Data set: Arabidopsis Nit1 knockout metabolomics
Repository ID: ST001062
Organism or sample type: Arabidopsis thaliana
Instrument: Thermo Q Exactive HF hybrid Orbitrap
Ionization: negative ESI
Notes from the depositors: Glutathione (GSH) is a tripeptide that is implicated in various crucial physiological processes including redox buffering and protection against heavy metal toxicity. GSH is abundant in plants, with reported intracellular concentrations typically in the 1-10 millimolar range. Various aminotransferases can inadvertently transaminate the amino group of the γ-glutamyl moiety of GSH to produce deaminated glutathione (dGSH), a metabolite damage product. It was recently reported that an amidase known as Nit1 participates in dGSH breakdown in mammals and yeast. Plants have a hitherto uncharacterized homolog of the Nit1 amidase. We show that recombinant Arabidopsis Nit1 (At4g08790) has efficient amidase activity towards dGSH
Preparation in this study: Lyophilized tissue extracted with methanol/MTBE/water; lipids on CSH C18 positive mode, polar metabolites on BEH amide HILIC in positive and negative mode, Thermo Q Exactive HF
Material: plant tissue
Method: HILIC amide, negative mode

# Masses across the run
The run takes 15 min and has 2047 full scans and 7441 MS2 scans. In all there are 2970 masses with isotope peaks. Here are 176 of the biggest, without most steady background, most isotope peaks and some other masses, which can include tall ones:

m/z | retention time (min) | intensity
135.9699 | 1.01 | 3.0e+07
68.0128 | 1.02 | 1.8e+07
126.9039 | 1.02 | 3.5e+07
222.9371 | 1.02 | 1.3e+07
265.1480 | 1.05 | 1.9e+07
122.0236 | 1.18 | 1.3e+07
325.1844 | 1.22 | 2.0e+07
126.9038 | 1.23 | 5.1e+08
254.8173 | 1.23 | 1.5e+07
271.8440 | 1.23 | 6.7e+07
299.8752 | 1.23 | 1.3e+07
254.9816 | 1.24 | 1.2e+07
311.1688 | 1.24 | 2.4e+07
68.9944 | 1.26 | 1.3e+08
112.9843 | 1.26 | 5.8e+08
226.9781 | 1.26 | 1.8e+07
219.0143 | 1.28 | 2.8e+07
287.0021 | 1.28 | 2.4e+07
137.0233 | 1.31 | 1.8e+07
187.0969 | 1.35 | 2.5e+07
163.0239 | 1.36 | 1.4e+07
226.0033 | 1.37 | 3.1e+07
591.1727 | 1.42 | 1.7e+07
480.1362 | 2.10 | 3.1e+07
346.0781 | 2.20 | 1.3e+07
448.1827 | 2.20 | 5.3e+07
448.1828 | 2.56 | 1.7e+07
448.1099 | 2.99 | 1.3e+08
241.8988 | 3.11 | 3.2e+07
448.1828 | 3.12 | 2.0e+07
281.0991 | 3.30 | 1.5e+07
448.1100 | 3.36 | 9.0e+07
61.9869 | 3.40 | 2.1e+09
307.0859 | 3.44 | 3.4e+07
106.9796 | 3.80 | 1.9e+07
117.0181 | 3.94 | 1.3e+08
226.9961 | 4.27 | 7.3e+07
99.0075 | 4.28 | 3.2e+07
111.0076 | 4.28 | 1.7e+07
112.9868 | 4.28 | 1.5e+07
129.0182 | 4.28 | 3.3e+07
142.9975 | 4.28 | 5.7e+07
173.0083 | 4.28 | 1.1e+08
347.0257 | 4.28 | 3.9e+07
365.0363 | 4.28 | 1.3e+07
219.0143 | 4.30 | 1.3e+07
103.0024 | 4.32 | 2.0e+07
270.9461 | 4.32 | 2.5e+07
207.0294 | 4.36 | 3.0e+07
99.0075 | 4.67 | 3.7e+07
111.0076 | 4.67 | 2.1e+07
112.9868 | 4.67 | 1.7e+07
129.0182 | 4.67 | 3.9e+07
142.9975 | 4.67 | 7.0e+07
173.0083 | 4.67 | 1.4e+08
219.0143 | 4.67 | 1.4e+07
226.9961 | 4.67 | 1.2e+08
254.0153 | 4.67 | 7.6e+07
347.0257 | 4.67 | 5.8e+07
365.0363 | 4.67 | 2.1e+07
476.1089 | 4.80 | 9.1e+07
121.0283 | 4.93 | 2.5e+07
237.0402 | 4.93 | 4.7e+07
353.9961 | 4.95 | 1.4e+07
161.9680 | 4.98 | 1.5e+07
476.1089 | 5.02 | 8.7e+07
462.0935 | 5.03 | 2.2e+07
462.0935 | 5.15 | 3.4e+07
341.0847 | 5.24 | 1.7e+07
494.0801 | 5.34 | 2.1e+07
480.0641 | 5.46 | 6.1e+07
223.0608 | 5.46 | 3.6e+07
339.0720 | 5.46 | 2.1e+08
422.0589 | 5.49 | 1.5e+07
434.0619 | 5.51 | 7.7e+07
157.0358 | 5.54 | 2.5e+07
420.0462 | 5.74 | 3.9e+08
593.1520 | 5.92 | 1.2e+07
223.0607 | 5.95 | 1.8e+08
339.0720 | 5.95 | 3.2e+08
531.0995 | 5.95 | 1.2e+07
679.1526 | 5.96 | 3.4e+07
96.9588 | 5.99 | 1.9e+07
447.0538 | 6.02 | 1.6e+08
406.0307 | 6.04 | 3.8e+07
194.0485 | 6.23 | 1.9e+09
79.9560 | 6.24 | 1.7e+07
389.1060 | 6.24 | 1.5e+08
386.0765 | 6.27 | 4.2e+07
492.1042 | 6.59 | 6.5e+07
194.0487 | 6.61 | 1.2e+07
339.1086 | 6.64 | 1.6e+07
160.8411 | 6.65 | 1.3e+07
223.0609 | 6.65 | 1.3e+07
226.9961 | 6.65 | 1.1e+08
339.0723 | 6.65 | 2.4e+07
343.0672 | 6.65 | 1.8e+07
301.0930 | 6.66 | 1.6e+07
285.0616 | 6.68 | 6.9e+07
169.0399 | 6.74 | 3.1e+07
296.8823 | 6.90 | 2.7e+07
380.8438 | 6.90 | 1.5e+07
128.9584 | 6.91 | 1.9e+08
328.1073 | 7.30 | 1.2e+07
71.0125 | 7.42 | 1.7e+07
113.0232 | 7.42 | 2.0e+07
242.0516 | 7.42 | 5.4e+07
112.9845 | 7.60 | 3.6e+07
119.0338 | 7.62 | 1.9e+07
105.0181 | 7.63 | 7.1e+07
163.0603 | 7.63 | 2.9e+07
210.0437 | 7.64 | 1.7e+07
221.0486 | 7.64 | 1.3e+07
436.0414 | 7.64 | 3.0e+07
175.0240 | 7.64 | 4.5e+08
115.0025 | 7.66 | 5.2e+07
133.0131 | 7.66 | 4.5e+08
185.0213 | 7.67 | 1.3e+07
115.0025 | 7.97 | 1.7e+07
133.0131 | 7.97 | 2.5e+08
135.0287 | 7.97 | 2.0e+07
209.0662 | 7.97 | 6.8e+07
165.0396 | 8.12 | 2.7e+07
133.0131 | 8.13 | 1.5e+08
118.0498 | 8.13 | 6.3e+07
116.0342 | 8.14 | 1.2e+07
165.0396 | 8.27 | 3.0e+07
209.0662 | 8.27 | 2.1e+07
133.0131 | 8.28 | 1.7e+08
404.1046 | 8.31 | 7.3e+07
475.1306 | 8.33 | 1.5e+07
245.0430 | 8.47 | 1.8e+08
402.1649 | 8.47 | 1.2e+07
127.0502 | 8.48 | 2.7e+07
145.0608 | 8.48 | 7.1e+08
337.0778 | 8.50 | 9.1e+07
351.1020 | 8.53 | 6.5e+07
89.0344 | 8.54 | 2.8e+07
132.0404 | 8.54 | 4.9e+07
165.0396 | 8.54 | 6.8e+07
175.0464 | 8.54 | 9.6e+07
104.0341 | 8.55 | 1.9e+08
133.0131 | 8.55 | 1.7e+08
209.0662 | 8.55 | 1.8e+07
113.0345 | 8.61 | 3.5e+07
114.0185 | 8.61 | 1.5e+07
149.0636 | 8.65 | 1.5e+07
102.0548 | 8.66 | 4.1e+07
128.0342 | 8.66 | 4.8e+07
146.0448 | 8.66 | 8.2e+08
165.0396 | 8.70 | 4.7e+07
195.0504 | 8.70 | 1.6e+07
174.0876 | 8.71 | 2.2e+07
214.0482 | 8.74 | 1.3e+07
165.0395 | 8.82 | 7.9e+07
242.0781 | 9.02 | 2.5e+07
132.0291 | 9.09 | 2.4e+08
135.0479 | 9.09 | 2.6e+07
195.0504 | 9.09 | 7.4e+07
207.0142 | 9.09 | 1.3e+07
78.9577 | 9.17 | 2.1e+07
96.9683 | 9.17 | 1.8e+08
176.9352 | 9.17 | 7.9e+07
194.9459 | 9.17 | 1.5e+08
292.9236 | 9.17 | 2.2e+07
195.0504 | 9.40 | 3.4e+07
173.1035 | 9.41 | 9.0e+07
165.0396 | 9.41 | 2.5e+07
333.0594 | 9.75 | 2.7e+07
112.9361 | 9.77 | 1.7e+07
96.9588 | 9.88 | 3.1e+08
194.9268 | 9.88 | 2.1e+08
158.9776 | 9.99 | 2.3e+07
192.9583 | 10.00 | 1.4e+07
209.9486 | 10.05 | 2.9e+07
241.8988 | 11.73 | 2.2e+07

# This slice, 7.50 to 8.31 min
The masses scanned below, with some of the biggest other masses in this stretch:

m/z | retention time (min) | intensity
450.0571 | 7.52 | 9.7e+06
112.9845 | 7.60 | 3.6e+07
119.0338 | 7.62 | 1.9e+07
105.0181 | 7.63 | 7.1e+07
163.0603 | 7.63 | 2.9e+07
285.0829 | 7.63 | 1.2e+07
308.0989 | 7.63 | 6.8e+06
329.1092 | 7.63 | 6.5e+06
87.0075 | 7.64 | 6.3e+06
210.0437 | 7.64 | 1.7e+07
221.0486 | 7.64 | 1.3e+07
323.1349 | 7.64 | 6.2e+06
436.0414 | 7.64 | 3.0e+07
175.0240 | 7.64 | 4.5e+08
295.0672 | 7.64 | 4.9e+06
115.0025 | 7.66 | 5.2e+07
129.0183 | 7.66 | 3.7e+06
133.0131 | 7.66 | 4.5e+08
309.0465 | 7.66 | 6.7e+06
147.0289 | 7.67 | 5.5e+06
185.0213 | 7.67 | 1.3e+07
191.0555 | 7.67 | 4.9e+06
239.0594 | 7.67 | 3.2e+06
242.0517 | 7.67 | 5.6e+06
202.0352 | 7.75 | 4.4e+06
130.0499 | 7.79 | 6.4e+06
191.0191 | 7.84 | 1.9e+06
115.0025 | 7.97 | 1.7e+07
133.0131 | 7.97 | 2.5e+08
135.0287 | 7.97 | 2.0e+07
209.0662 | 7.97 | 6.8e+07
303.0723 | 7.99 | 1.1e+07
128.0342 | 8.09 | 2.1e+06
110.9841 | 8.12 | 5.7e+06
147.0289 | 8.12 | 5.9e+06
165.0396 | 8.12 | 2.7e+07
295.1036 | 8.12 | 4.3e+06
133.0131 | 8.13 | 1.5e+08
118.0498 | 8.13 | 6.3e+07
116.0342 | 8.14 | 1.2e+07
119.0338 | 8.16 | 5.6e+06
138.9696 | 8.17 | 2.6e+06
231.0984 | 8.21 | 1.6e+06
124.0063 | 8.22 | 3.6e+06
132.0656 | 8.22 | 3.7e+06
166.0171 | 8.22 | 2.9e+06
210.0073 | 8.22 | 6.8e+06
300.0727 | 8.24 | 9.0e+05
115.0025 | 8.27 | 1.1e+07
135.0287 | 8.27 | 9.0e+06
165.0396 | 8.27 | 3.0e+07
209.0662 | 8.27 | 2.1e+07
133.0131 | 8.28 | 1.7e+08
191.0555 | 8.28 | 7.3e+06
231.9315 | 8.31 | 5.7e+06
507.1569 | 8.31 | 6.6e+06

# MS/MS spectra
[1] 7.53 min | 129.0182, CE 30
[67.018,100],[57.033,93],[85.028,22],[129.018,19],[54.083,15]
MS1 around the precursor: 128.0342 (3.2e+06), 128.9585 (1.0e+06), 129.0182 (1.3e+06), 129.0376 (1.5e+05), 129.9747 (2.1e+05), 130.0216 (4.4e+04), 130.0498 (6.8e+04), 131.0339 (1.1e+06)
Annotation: The ion is C5H5O4-. Possibly formed in the source.
Peak assignments:
  57.033 C3H5O- (loss of C2O3)
  67.018 C4H3O- (loss of CH2O3)
  85.028 C4H5O2- (loss of CO2)
  129.018 precursor

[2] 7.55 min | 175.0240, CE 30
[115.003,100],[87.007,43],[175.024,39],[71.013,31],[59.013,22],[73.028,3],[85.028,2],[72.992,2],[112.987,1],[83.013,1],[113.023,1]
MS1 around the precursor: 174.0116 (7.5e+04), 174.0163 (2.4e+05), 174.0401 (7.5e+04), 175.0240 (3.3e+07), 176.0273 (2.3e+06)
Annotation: Putatively Ascorbic acid (C6H8O6, [M-H]-): O=C1OC(C(O)CO)C(O)=C1O Ambiguous: OCC(O)c1oc(O)c(O)c1O fits too.
Peak assignments:
  59.013 C2H3O2- (loss of C4H4O4)
  71.013 C3H3O2- (loss of C3H4O4)
  72.992 C2HO3- (loss of C4H6O3)
  73.028 C3H5O2- (loss of C3H2O4)
  83.013 C4H3O2- (loss of C2H4O4)
  85.028 C4H5O2- (loss of C2H2O4)
  87.007 C3H3O3- (loss of C3H4O3)
  112.987 C4HO4- (loss of C2H6O2)
  113.023 C5H5O3- (loss of CH2O3)
  115.003 C4H3O4- (loss of C2H4O2)
  175.024 precursor

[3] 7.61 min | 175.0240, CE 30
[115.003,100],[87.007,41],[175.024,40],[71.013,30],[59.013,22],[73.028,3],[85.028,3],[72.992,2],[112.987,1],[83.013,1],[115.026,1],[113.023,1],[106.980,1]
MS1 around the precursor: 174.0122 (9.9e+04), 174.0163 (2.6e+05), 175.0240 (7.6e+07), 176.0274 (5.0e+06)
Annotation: [M-H]- of Ascorbic acid (C6H8O6); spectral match. O=C1OC(C(O)CO)C(O)=C1O Could also be OCC(O)c1oc(O)c(O)c1O.
Peak assignments:
  59.013 C2H3O2- (loss of C4H4O4)
  71.013 C3H3O2- (loss of C3H4O4)
  72.992 C2HO3- (loss of C4H6O3)
  73.028 C3H5O2- (loss of C3H2O4)
  83.013 C4H3O2- (loss of C2H4O4)
  85.028 C4H5O2- (loss of C2H2O4)
  87.007 C3H3O3- (loss of C3H4O3)
  112.987 C4HO4- (loss of C2H6O2)
  113.023 C5H5O3- (loss of CH2O3)
  115.003 C4H3O4- (loss of C2H4O2)
  175.024 precursor

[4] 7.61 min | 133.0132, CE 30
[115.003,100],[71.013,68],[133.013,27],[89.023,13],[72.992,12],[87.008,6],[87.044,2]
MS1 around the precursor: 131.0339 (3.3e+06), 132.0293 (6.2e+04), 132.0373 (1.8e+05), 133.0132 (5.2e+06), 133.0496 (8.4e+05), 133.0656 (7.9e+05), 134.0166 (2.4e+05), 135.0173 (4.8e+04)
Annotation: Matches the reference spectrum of Malic acid. Formula C4H6O5, ion [M-H]-, structure O=C(O)CC(O)C(=O)O. (Organic acids and derivatives > Hydroxy acids and derivatives).
Peak assignments:
  71.013 C3H3O2- (loss of CH2O3)
  72.992 C2HO3- (loss of C2H4O2)
  87.008 C3H3O3- (loss of CH2O2)
  89.023 C3H5O3- (loss of CO2)
  115.003 C4H3O4- (loss of H2O)
  133.013 precursor

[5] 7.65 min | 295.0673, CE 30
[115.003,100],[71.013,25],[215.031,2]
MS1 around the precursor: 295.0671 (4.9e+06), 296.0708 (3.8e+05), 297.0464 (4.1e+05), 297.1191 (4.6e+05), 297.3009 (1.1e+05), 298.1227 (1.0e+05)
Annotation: Likely formula C10H16O10 ([M-H]-, ion C10H15O10-).
Peak assignments:
  71.013 C3H3O2-
  115.003 C4H3O4- (loss of C6H12O6)
Structure candidates for C10H16O10 [M-H]-, most likely first:
  O=C(O)C=CC(=O)OC(O)C(O)C(O)C(O)C(O)CO: 14%
  Malic acid-1-O-glucopyranoside, O=C(O)CC(OC1OC(CO)C(O)C(O)C1O)C(=O)O: 7%
  O=CC(OC(=O)C(O)CC(=O)O)C(O)C(O)C(O)CO: 3%
  something else: 76%

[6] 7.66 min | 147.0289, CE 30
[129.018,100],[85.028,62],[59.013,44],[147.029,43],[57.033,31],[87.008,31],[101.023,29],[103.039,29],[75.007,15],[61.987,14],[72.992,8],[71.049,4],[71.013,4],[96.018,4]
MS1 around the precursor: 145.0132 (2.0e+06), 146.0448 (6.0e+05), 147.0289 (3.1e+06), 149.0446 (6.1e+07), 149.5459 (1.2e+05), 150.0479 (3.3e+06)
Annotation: The ion is C5H7O5-. Class: Hydroxy acids and derivatives.
Peak assignments:
  57.033 C3H5O- (loss of C2H2O4)
  59.013 C2H3O2- (loss of C3H4O3)
  71.013 C3H3O2- (loss of C2H4O3)
  72.992 C2HO3- (loss of C3H6O2)
  75.007 C2H3O3- (loss of C3H4O2)
  85.028 C4H5O2- (loss of CH2O3)
  87.008 C3H3O3- (loss of C2H4O2)
  101.023 C4H5O3- (loss of CH2O2)
  103.039 C4H7O3- (loss of CO2)
  129.018 C5H5O4- (loss of H2O)
  147.029 precursor

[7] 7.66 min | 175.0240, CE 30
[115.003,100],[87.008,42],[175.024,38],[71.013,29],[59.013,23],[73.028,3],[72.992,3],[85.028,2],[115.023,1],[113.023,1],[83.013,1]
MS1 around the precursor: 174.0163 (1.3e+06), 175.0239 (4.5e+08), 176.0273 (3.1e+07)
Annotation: Putatively Ascorbic acid (C6H8O6, [M-H]-): O=C1OC(C(O)CO)C(O)=C1O Ambiguous: OCC(O)c1oc(O)c(O)c1O fits too.
Peak assignments:
  59.013 C2H3O2- (loss of C4H4O4)
  71.013 C3H3O2- (loss of C3H4O4)
  72.992 C2HO3- (loss of C4H6O3)
  73.028 C3H5O2- (loss of C3H2O4)
  83.013 C4H3O2- (loss of C2H4O4)
  85.028 C4H5O2- (loss of C2H2O4)
  87.008 C3H3O3- (loss of C3H4O3)
  113.023 C5H5O3- (loss of CH2O3)
  115.003 C4H3O4- (loss of C2H4O2)
  175.024 precursor

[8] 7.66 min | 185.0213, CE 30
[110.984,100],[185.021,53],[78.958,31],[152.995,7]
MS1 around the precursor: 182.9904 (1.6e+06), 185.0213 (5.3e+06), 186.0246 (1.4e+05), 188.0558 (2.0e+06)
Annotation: The ion is C4H10O6P-.
Peak assignments:
  78.958 O3P- (loss of C4H10O3)
  110.984 CH4O4P- (loss of C3H6O2)
  152.995 C3H6O5P- (loss of CH4O)
  185.021 precursor

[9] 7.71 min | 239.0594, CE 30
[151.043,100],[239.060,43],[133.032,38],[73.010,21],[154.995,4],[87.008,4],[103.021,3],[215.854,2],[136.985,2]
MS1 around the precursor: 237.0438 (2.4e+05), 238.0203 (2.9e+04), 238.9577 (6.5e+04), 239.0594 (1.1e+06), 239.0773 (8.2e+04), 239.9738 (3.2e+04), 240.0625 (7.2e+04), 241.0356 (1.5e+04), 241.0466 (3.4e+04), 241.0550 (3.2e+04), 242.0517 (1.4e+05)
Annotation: Tentative composition C8H15O6S-.
Peak assignments:
  73.010 C3H5S- (loss of C5H10O6)
  87.008 C3H3O3- (loss of C5H12O3S)
  133.032 C5H9O2S- (loss of C3H6O4)
  151.043 C5H11O3S- (loss of C3H4O3)
  239.060 precursor

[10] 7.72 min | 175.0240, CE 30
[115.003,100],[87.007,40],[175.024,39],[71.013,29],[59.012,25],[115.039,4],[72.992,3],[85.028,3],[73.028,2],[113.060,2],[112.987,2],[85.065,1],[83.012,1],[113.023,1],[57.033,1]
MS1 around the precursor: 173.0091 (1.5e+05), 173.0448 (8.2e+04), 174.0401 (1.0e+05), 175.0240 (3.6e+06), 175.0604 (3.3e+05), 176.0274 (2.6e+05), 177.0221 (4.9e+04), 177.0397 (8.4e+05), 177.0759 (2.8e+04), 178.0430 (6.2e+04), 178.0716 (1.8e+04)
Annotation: Neutral formula C6H8O6 ([M-H]-); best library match Ascorbic acid, SMILES O=C1OC(C(O)CO)C(O)=C1O. Could also be OCC(O)c1oc(O)c(O)c1O. (Organoheterocyclic compounds / Dihydrofurans).
Peak assignments:
  59.012 C2H3O2- (loss of C4H4O4)
  71.013 C3H3O2- (loss of C3H4O4)
  72.992 C2HO3- (loss of C4H6O3)
  73.028 C3H5O2- (loss of C3H2O4)
  83.012 C4H3O2- (loss of C2H4O4)
  85.028 C4H5O2- (loss of C2H2O4)
  87.007 C3H3O3- (loss of C3H4O3)
  112.987 C4HO4- (loss of C2H6O2)
  113.023 C5H5O3- (loss of CH2O3)
  115.003 C4H3O4- (loss of C2H4O2)
  175.024 precursor

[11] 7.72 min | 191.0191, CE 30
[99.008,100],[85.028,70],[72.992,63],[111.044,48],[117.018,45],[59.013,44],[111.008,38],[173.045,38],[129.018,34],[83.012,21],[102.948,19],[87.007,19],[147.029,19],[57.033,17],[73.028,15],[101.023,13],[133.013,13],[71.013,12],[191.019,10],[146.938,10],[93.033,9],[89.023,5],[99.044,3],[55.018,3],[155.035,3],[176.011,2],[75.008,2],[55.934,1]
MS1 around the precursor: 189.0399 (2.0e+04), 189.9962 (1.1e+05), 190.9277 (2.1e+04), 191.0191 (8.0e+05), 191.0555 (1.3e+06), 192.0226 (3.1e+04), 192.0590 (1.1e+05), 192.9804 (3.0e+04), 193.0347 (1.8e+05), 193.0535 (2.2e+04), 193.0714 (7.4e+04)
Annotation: The ion is C6H7O7-.
Peak assignments:
  57.033 C3H5O- (loss of C3H2O6)
  59.013 C2H3O2- (loss of C4H4O5)
  71.013 C3H3O2- (loss of C3H4O5)
  72.992 C2HO3- (loss of C4H6O4)
  73.028 C3H5O2- (loss of C3H2O5)
  83.012 C4H3O2- (loss of C2H4O5)
  85.028 C4H5O2- (loss of C2H2O5)
  87.007 C3H3O3- (loss of C3H4O4)
  89.023 C3H5O3- (loss of C3H2O4)
  99.008 C4H3O3- (loss of C2H4O4)
  101.023 C4H5O3- (loss of C2H2O4)
  111.008 C5H3O3- (loss of CH4O4)
  117.018 C4H5O4- (loss of C2H2O3)
  129.018 C5H5O4- (loss of CH2O3)
  133.013 C4H5O5- (loss of C2H2O2)
  147.029 C5H7O5- (loss of CO2)
  191.019 precursor

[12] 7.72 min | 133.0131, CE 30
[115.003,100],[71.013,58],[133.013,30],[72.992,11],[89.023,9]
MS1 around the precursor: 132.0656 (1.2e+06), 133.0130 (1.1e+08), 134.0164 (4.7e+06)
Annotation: The ion is C4H5O5-.
Peak assignments:
  71.013 C3H3O2- (loss of CH2O3)
  72.992 C2HO3- (loss of C2H4O2)
  89.023 C3H5O3- (loss of CO2)
  115.003 C4H3O4- (loss of H2O)
  133.013 precursor

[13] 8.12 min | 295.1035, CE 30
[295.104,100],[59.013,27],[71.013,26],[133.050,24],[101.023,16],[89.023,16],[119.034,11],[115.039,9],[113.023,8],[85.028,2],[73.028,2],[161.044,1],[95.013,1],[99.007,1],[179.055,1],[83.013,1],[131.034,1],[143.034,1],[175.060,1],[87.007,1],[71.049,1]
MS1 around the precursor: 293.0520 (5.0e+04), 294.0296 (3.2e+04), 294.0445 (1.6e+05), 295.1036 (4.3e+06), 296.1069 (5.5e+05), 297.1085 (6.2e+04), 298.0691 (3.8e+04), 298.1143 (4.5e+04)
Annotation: Likely formula C11H20O9 ([M-H]-, ion C11H19O9-).
Peak assignments:
  59.013 C2H3O2-
  71.013 C3H3O2-
  73.028 C3H5O2-
  85.028 C4H5O2-
  89.023 C3H5O3-
  101.023 C4H5O3- (loss of C7H14O6)
  113.023 C5H5O3- (loss of C6H14O6)
  115.039 C5H7O3- (loss of C6H12O6)
  119.034 C4H7O4- (loss of C7H12O5)
  133.050 C5H9O4- (loss of C6H10O5)
  161.044 C6H9O5- (loss of C5H10O4)
  295.104 precursor

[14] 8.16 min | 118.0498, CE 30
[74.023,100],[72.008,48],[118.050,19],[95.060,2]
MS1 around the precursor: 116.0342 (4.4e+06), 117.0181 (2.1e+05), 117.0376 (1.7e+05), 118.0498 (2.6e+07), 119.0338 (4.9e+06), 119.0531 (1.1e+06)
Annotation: Likely formula C4H9NO3 ([M-H]-, ion C4H8NO3-).
Peak assignments:
  72.008 C2H2NO2- (loss of C2H6O)
  74.023 C2H4NO2- (loss of C2H4O)
  118.050 precursor
Structure candidates for C4H9NO3 [M-H]-, most likely first:
  threonine, CC(O)C(N)C(=O)O: 34%
  2,3-dihydroxybutanamide, CC(O)C(O)C(N)=O: 11%
  O-methylserine, COCC(N)C(=O)O: 6%
  something else: 49%

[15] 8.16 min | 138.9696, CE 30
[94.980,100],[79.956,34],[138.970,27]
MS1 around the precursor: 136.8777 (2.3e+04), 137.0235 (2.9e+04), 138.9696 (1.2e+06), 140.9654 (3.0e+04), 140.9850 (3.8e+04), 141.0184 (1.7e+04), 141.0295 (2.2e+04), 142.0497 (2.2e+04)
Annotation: Likely Sulfoacetic acid, O=C(O)CS(=O)(=O)O (C2H4O5S, [M-H]-). Class: Organic sulfonic acids and derivatives.
Peak assignments:
  94.980 CH3O3S- (loss of CO2)
  138.970 precursor
Structure candidates for C2H4O5S [M-H]-, most likely first:
  Sulfoacetic acid, O=C(O)CS(=O)(=O)O: 80%
  something else: 20%

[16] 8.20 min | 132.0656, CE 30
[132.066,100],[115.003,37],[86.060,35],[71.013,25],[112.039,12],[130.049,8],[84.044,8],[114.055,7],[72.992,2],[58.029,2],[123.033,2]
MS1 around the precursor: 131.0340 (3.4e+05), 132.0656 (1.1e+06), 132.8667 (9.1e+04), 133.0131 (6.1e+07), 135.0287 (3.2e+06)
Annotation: The ion is C5H10NO3-. Class: Carboxylic acids and derivatives.
Peak assignments:
  58.029 C2H4NO- (loss of C3H6O2)
  71.013 C3H3O2- (loss of C2H7NO)
  72.992 C2HO3- (loss of C3H9N)
  84.044 C4H6NO- (loss of CH4O2)
  86.060 C4H8NO- (loss of CH2O2)
  114.055 C5H8NO2- (loss of H2O)
  132.066 precursor

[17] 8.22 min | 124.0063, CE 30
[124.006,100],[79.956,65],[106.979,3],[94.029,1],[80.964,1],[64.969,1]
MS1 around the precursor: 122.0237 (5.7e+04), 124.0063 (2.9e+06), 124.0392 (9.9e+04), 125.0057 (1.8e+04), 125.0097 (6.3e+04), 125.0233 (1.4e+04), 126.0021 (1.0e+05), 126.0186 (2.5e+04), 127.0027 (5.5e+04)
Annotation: Reads as inorganic or metal-containing ion.

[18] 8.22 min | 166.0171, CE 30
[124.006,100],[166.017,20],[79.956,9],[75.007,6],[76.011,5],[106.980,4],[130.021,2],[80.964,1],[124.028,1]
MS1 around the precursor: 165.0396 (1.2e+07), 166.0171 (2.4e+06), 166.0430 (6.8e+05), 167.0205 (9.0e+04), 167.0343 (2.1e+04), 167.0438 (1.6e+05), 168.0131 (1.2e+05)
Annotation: The ion is C4H8NO4S-. Class: Organic sulfonic acids and derivatives.
Peak assignments:
  75.007 C2H3O3- (loss of C2H5NOS)
  124.006 C2H6NO3S- (loss of C2H2O)
  166.017 precursor

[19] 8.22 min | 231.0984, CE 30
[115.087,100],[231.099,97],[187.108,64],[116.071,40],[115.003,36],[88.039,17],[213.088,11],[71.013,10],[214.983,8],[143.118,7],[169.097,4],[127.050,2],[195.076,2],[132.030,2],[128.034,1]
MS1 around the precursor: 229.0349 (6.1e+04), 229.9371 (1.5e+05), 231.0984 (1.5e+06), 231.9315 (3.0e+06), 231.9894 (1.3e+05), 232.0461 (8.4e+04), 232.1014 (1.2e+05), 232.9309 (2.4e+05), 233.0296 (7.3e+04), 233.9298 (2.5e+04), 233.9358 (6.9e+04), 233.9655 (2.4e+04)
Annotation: The ion is C9H15N2O5-. Class: Carboxylic acids and derivatives.
Peak assignments:
  71.013 C3H3O2- (loss of C6H12N2O3)
  88.039 C3H6NO2- (loss of C6H9NO3)
  115.003 C4H3O4- (loss of C5H12N2O)
  115.087 C5H11N2O- (loss of C4H4O4)
  116.071 C5H10NO2- (loss of C4H5NO3)
  143.118 C7H15N2O- (loss of C2O4)
  169.097 C8H13N2O2- (loss of CH2O3)
  187.108 C8H15N2O3- (loss of CO2)
  213.088 C9H13N2O4- (loss of H2O)
  231.099 precursor

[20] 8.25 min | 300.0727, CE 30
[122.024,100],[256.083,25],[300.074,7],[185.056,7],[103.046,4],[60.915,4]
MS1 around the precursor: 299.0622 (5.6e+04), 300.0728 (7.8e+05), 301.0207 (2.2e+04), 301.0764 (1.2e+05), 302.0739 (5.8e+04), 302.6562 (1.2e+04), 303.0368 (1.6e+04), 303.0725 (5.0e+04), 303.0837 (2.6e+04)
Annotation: Tentative composition C12H14NO8-.
Peak assignments:
  122.024 C6H4NO2- (loss of C6H10O6)

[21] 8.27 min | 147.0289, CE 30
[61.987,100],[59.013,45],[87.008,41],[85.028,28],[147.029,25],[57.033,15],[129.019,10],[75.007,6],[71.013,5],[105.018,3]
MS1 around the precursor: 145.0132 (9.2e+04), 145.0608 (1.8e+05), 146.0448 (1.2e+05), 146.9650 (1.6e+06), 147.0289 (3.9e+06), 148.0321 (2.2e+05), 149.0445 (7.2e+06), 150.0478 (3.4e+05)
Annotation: The ion is C5H7O5-.
Peak assignments:
  57.033 C3H5O- (loss of C2H2O4)
  59.013 C2H3O2- (loss of C3H4O3)
  71.013 C3H3O2- (loss of C2H4O3)
  75.007 C2H3O3- (loss of C3H4O2)
  85.028 C4H5O2- (loss of CH2O3)
  87.008 C3H3O3- (loss of C2H4O2)
  129.019 C5H5O4- (loss of H2O)
  147.029 precursor

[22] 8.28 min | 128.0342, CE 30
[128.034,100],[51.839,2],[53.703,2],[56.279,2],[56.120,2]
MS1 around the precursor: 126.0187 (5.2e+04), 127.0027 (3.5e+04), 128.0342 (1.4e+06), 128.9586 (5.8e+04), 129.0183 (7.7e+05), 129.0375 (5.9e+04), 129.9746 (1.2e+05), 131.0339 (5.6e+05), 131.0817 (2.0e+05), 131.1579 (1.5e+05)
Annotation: The ion is C5H6NO3-. A better scan would help confirm this.

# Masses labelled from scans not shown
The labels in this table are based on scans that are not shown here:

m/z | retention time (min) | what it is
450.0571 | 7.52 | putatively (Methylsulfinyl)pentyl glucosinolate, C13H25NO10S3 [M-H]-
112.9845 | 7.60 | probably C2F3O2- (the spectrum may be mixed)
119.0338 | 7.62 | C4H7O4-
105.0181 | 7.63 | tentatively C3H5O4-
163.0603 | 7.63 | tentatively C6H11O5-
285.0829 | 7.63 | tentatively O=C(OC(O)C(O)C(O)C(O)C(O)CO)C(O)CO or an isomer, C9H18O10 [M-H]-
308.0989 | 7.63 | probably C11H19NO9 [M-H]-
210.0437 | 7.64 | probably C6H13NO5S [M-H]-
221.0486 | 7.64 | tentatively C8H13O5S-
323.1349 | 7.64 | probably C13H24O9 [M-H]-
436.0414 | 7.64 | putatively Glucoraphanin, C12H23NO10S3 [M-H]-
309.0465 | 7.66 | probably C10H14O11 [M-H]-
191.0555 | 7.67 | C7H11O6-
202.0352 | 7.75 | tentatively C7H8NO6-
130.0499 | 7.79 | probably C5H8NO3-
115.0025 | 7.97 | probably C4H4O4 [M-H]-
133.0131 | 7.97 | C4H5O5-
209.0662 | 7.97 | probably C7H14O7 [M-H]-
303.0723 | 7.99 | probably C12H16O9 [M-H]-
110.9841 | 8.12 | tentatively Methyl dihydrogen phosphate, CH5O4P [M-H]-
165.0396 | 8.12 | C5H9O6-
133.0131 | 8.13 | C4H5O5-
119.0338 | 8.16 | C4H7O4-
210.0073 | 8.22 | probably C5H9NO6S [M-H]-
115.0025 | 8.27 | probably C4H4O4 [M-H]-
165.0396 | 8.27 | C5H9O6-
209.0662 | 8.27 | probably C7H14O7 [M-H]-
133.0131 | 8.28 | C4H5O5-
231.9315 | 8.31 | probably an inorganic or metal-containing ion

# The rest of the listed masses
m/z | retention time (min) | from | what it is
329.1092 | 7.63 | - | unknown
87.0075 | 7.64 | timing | probably an in-source fragment of the molecule that gives 175.0240 (putatively Ascorbic acid or an isomer)
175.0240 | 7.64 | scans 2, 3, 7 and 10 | putatively Ascorbic acid or an isomer, C6H8O6 [M-H]-
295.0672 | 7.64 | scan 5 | probably C10H16O10 [M-H]-
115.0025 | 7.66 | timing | probably [M-H-H2O]- of the molecule that gives 133.0131 (putatively Malic acid)
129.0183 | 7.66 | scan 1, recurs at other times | C5H5O4- (perhaps background, or a peak's tail)
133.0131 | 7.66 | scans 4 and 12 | putatively Malic acid, C4H6O5 [M-H]-
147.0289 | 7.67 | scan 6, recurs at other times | C5H7O5- (perhaps background, or a peak's tail)
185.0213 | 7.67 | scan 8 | C4H10O6P-
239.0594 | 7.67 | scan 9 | tentatively C8H15O6S-
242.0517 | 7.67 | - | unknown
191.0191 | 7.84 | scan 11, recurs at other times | C6H7O7- (perhaps background, or a peak's tail)
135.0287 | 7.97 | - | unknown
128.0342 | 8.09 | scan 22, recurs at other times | probably C5H6NO3- (perhaps background, or a peak's tail)
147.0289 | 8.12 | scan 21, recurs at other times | C5H7O5- (perhaps background, or a peak's tail)
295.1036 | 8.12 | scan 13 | probably C11H20O9 [M-H]-
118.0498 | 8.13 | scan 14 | probably C4H9NO3 [M-H]-
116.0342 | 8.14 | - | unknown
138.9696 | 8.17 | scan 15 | likely Sulfoacetic acid, C2H4O5S [M-H]-
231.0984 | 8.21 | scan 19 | C9H15N2O5-
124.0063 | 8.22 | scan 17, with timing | probably an in-source fragment of the molecule that gives 166.0171 (C4H8NO4S-)
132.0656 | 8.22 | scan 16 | C5H10NO3-
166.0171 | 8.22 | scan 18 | C4H8NO4S-
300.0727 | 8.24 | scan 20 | tentatively C12H14NO8-
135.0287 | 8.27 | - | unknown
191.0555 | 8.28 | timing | probably [M-H-H2O]- of the molecule that gives 209.0662 (C7H14O7)
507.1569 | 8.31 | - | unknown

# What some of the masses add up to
- At 7.64 min, 2 masses probably come from one molecule, putatively Ascorbic acid or an isomer (C6H8O6): 175.0240 [M-H]- and 87.0075 fragment.
- At 7.66 min, 2 masses probably come from one molecule, putatively Malic acid (C4H6O5): 133.0131 [M-H]- and 115.0025 [M-H-H2O]-.
- At 8.27 min, 2 masses probably come from one molecule, C7H14O7: 209.0662 [M-H]- and 191.0555 [M-H-H2O]-.